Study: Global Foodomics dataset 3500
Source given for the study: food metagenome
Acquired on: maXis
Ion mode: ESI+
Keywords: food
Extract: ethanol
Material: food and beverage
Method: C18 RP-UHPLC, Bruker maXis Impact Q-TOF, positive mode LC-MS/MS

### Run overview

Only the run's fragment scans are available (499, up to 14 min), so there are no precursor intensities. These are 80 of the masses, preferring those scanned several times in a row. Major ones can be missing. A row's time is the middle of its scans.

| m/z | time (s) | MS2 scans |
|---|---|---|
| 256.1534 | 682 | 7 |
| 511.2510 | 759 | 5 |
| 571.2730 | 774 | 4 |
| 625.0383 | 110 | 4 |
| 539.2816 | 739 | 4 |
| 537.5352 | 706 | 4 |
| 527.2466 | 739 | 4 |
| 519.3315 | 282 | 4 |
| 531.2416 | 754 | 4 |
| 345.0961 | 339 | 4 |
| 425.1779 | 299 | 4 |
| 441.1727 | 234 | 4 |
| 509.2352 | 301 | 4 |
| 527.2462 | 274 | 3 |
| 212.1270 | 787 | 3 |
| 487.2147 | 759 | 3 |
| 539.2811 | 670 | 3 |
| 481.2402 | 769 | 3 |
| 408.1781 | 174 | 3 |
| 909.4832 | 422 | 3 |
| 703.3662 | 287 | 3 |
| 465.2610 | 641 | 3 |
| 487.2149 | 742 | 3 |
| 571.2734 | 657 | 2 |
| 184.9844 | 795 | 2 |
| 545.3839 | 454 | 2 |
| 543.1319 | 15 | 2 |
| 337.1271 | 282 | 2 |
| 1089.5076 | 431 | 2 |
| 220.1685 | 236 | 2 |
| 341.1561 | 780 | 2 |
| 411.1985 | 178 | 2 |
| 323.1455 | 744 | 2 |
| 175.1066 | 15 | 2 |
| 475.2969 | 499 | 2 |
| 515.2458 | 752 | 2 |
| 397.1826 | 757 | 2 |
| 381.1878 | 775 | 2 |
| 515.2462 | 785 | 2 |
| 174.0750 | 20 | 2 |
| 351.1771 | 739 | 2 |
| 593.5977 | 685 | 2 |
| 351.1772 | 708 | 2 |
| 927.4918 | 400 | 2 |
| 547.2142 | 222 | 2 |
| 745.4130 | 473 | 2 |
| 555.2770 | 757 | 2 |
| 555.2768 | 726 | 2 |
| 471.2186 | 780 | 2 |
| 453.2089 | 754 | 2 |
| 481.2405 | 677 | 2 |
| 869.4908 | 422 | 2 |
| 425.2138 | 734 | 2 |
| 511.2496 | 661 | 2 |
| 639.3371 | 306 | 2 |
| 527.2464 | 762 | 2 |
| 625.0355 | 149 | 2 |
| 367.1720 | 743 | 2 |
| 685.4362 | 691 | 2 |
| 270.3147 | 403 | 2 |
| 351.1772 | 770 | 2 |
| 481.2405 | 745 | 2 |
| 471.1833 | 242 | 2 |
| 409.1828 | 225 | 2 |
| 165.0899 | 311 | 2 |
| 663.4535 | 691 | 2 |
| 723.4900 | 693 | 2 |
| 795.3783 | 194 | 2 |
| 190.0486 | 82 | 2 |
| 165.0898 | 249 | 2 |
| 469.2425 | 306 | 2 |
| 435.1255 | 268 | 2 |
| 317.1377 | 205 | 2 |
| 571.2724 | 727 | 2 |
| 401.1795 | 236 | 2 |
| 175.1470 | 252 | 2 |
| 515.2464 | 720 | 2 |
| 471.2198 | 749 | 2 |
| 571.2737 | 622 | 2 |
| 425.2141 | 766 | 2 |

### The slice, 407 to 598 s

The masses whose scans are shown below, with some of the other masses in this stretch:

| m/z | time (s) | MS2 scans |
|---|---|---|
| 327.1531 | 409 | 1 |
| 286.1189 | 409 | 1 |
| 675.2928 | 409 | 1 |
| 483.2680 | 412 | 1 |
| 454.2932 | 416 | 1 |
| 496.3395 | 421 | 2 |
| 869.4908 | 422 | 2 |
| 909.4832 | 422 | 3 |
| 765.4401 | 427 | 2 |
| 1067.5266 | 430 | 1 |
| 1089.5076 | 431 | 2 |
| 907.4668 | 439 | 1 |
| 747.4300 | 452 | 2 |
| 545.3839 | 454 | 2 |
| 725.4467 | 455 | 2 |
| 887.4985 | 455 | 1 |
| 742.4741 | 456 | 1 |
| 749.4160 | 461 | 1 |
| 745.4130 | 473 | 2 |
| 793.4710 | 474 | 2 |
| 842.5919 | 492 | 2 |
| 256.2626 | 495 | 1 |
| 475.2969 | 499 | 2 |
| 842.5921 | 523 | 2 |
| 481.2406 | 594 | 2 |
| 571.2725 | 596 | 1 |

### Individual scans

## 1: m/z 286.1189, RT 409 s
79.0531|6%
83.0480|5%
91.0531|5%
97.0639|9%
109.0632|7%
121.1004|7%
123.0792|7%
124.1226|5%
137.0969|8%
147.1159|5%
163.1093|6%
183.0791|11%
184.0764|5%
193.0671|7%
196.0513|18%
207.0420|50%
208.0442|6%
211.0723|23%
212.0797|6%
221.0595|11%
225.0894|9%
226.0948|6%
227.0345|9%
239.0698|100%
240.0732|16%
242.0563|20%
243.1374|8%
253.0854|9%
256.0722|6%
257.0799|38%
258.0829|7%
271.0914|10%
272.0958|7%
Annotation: Tentative formulas, best first: C15H16N3O3+, score 0.41; C13H21NO4P+, score 0.26.

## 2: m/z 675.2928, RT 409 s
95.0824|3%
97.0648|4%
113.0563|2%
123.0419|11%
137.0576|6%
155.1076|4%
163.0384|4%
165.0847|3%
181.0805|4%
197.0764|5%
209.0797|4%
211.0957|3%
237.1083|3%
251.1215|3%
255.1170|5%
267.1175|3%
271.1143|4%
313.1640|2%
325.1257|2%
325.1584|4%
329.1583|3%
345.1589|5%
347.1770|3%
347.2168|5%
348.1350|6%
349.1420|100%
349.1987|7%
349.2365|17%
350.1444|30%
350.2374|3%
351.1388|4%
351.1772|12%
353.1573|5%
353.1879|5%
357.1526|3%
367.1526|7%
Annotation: Unknown.

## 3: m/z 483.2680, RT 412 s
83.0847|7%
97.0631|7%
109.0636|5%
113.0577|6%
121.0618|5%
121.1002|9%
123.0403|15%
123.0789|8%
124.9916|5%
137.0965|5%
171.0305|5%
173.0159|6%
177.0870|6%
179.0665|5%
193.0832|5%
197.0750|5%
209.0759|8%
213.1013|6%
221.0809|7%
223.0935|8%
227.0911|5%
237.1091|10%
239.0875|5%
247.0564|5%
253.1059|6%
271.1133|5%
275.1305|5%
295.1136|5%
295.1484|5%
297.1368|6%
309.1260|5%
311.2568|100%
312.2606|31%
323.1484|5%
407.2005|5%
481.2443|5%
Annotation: Likely formula C22H43O9P ([M+H]+, ion C22H44O9P+). This scan alone may not settle the call.
Peak formulas, by exact mass:
- 83.0847 C6H11+
- 97.0631 C6H9O+
- 109.0636 C7H9O+
- 113.0577 C6H9O2+
- 121.1002 C9H13+
- 123.0789 C8H11O+
- 137.0965 C9H13O+
- 193.0832 C11H13O3+
- 221.0809 C12H13O4+
- 223.0935 C12H15O4+
- 227.0911 C11H15O5+
- 237.1091 C13H17O4+
- 239.0875 C12H15O5+
- 253.1059 C13H17O5+
- 311.2568 C19H35O3+ loss of C3H9O6P

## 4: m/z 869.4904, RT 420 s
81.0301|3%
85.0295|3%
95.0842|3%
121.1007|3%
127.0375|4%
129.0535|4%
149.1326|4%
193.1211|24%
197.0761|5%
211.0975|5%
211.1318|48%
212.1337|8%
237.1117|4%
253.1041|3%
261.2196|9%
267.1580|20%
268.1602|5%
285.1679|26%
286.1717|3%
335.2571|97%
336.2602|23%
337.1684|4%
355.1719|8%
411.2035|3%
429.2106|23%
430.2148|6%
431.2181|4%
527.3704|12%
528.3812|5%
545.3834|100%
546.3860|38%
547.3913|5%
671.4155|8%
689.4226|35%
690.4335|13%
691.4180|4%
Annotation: A weak lead: LPA 18:2, C21H39O7P, [2M+H]+. Another ion of the same compound would help confirm this.
Peak formulas, by exact mass:
- 149.1326 C11H17+
- 193.1211 C12H17O2+
- 211.1318 C12H19O3+
- 261.2196 C18H29O+
- 267.1580 C15H23O4+
- 285.1679 C15H25O5+
- 545.3834 C30H59O4P2+
- 689.4226 C36H67O8P2+ loss of C6H12O6

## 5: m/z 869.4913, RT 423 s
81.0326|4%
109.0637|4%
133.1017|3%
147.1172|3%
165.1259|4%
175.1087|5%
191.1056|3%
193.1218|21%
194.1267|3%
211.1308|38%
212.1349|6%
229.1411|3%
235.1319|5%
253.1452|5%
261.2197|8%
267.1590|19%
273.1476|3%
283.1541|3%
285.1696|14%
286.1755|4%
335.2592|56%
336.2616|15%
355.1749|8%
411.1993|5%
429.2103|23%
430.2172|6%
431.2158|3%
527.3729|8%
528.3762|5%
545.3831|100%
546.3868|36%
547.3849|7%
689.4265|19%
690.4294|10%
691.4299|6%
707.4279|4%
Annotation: A weak lead: LPA 18:2, C21H39O7P, [2M+H]+. Another ion of the same compound would help confirm this.
Peak formulas, by exact mass:
- 81.0326 C5H5O+
- 175.1087 C12H15O+
- 193.1218 C12H17O2+
- 211.1308 C12H19O3+
- 235.1319 C14H19O3+
- 261.2197 C18H29O+
- 545.3831 C30H59O4P2+
- 689.4265 C36H67O8P2+ loss of C6H12O6

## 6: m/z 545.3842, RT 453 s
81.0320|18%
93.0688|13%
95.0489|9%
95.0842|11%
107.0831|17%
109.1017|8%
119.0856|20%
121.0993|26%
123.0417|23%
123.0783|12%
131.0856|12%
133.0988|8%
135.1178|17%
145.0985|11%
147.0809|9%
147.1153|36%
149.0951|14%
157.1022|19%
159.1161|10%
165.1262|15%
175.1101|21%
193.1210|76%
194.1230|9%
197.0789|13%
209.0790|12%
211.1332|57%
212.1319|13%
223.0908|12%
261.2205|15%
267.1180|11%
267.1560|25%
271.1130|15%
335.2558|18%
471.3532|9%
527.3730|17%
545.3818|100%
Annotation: Losses from the precursor: H2O to 527.3730. Tentative formulas, best first: C33H53O6+, score 0.73; C30H57O6S+, score 0.27. Under C33H53O6+: fragment formulas: 527.3730 C33H51O5+, 335.2558 C21H35O3+, 271.1130 C13H19O6+, 267.1560 C15H23O4+, 267.1180 C14H19O5+, 261.2205 C18H29O+, 211.1332 C12H19O3+, 197.0789 C10H13O4+, 193.1210 C12H17O2+, 175.1101 C12H15O+, 165.1262 C11H17O+, 159.1161 C12H15+, 149.0951 C10H13O+, 147.1153 C11H15+, 147.0809 C10H11O+, 145.0985 C11H13+, 133.0988 C10H13+, 131.0856 C10H11+, 123.0783 C8H11O+, 121.0993 C9H13+, 119.0856 C9H11+, 109.1017 C8H13+, 107.0831 C8H11+, 95.0842 C7H11+, 95.0489 C6H7O+, 93.0688 C7H9+, 81.0320 C5H5O+.

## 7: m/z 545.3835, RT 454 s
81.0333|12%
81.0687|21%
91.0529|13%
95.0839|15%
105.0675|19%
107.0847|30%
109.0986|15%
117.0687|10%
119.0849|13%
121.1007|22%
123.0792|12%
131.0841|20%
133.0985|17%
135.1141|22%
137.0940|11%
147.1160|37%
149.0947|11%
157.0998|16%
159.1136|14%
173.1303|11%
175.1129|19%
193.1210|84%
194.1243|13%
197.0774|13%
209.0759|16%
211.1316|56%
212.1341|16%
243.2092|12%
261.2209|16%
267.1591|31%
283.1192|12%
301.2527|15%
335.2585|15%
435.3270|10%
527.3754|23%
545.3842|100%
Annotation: Small ions: 121.1007 C9H13+. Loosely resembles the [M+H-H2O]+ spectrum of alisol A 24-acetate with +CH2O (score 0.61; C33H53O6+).

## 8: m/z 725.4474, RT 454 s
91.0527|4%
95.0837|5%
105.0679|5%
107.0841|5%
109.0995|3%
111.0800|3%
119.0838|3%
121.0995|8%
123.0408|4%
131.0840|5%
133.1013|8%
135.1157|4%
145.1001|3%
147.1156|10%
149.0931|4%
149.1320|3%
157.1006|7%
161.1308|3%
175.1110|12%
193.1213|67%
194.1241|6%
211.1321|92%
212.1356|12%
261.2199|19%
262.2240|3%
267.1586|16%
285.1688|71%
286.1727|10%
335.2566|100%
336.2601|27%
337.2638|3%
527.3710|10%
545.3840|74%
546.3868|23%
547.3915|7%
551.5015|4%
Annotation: Ion formula probably C39H65O12+. Another ion of the same compound would help confirm this.
Peak formulas, by exact mass:
- 95.0837 C7H11+
- 105.0679 C8H9+
- 107.0841 C8H11+
- 121.0995 C9H13+
- 131.0840 C10H11+
- 133.1013 C10H13+
- 135.1157 C10H15+
- 147.1156 C11H15+
- 157.1006 C12H13+
- 175.1110 C12H15O+
- 193.1213 C12H17O2+
- 211.1321 C12H19O3+
- 261.2199 C18H29O+
- 267.1586 C15H23O4+
- 285.1688 C15H25O5+
- 335.2566 C21H35O3+
- 545.3840 C33H53O6+ loss of C6H12O6

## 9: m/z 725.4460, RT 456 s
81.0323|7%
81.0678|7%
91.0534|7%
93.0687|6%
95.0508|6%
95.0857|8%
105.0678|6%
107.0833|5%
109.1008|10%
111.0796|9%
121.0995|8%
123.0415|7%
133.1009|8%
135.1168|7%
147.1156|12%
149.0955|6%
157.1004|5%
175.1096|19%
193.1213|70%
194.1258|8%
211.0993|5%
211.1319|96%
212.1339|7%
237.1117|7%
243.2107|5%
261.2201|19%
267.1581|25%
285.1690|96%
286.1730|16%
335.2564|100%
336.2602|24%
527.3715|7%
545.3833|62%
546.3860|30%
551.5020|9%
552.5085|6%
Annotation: Ion formula probably C39H65O12+. Another ion of the same compound would help confirm this.
Peak formulas, by exact mass:
- 81.0323 C5H5O+
- 81.0678 C6H9+
- 91.0534 C7H7+
- 93.0687 C7H9+
- 95.0857 C7H11+
- 105.0678 C8H9+
- 107.0833 C8H11+
- 109.1008 C8H13+
- 111.0796 C7H11O+
- 121.0995 C9H13+
- 133.1009 C10H13+
- 135.1168 C10H15+
- 147.1156 C11H15+
- 149.0955 C10H13O+
- 157.1004 C12H13+
- 175.1096 C12H15O+
- 193.1213 C12H17O2+
- 211.1319 C12H19O3+
- 237.1117 C13H17O4+
- 243.2107 C18H27+
- 261.2201 C18H29O+
- 267.1581 C15H23O4+
- 285.1690 C15H25O5+
- 335.2564 C21H35O3+
- 545.3833 C33H53O6+ loss of C6H12O6

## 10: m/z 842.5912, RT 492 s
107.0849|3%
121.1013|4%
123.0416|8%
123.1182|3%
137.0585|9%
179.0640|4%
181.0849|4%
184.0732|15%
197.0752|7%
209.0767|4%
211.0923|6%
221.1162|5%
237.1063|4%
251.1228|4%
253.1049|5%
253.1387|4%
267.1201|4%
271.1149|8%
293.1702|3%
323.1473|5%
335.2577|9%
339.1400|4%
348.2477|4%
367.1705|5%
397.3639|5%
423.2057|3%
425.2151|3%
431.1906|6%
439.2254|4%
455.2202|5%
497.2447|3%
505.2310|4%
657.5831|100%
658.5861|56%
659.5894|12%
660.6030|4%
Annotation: Fragments are those of a phosphatidylserine. Mass fits PS 40:3, C46H84NO10P, as [M+H]+.
Peak formulas, by exact mass:
- 181.0849 C10H13O3+
- 211.0923 C11H15O4+
- 221.1162 C13H17O3+
- 251.1228 C14H19O4+
- 253.1049 C13H17O5+
- 267.1201 C14H19O5+
- 271.1149 C13H19O6+
- 323.1473 C17H23O6+
- 339.1400 C17H23O7+
- 367.1705 C19H27O7+
- 397.3639 C25H49O3+

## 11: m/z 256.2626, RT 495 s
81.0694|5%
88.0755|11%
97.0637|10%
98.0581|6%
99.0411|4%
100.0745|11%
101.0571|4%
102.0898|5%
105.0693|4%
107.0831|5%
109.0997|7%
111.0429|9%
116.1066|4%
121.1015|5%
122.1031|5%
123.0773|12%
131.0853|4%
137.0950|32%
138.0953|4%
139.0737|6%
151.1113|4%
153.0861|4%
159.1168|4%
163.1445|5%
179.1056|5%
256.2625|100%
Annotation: Likely formula C16H33NO ([M+H]+, ion C16H34NO+).

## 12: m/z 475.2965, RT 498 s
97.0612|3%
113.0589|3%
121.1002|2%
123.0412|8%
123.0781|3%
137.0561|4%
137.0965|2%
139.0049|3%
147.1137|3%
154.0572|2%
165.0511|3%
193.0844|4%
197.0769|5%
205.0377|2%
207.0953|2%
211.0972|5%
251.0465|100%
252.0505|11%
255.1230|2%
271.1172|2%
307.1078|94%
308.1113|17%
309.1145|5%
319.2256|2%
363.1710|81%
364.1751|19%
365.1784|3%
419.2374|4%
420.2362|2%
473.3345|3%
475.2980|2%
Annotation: Likely formula C28H43O4P ([M+H]+, ion C28H44O4P+). Likely class: Organic phosphoric acids and derivatives.
Peak formulas, by exact mass:
- 307.1078 C16H20O4P+ loss of C12H24
- 363.1710 C20H28O4P+ loss of C8H16
- 475.2980 C28H44O4P+ precursor

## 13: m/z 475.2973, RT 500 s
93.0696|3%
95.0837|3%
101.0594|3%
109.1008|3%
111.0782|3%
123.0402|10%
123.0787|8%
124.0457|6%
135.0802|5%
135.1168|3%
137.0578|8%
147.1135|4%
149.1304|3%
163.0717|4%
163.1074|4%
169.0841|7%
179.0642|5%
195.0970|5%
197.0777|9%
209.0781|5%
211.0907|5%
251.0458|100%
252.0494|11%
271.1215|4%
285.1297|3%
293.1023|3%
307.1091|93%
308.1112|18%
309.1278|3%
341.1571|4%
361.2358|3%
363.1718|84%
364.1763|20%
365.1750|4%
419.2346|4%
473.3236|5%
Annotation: Likely formula C28H43O4P ([M+H]+, ion C28H44O4P+). Likely class: Organic phosphoric acids and derivatives.
Peak formulas, by exact mass:
- 123.0787 C8H11O+
- 135.0802 C9H11O+
- 307.1091 C16H20O4P+ loss of C12H24
- 363.1718 C20H28O4P+ loss of C8H16
- 419.2346 C24H36O4P+ loss of C4H8

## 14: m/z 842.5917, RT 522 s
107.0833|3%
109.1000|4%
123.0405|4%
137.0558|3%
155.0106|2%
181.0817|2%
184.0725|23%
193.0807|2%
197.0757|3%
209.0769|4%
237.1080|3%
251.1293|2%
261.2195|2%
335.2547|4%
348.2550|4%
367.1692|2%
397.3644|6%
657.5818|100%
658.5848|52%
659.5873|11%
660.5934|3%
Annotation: Level 3: PS 40:3 | C46H84NO10P | [M+H]+.
Peak formulas, by exact mass:
- 397.3644 C25H49O3+

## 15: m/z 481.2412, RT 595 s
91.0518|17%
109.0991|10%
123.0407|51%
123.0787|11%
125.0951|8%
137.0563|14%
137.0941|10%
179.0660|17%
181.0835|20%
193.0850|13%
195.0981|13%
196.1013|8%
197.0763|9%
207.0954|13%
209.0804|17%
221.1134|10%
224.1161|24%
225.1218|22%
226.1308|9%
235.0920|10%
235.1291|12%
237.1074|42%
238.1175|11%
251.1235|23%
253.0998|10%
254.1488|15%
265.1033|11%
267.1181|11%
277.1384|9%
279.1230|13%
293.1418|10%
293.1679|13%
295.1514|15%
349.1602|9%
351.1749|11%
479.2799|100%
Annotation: Ion formula probably C23H38NaO9+. This scan alone may not settle the call.
Peak formulas, by exact mass:
- 125.0951 C8H13O+
- 179.0660 C8H12NaO3+
- 193.0850 C11H13O3+
- 197.0763 C8H14NaO4+
- 207.0954 C10H16NaO3+
- 225.1218 C14H18NaO+
- 279.1230 C15H19O5+
- 293.1679 C15H26NaO4+ loss of C8H12O5
- 349.1602 C17H26NaO6+ loss of C6H12O3

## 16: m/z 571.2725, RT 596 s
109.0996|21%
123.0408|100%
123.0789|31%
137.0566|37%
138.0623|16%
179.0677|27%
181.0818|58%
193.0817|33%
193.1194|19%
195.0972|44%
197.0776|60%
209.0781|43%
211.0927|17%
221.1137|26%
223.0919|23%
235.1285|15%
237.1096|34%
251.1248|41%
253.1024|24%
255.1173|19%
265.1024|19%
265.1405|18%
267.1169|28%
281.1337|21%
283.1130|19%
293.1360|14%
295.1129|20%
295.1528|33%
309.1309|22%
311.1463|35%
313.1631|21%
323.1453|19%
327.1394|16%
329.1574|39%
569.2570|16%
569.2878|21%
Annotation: Tentative formulas, best first: C26H44NaO12+, score 0.08.

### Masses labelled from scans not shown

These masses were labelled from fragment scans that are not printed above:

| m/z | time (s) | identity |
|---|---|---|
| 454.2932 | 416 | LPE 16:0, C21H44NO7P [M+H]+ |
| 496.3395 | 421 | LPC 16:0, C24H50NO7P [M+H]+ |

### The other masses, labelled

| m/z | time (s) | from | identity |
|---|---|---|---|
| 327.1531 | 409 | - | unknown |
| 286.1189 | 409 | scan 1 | unknown |
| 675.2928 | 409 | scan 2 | unknown |
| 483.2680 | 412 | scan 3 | probably C22H43O9P [M+H]+ |
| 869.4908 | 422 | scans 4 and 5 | tentatively LPA 18:2, C21H39O7P [2M+H]+ |
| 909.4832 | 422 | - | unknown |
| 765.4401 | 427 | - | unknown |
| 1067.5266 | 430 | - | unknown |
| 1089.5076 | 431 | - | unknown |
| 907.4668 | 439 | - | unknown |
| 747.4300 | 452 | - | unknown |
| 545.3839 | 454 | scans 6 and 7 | unknown |
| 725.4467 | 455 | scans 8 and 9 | tentatively C39H65O12+ |
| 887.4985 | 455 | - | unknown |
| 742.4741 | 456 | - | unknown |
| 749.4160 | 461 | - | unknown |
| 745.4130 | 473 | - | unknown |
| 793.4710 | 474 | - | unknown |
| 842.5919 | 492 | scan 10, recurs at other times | PS 40:3, C46H84NO10P [M+H]+ (perhaps background, or a peak's tail) |
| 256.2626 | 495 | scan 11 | probably C16H33NO [M+H]+ |
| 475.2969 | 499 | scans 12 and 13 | probably C28H43O4P [M+H]+ |
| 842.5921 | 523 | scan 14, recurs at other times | PS 40:3, C46H84NO10P [M+H]+ (perhaps background, or a peak's tail) |
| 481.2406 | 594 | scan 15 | tentatively C23H38NaO9+ |
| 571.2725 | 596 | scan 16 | unknown |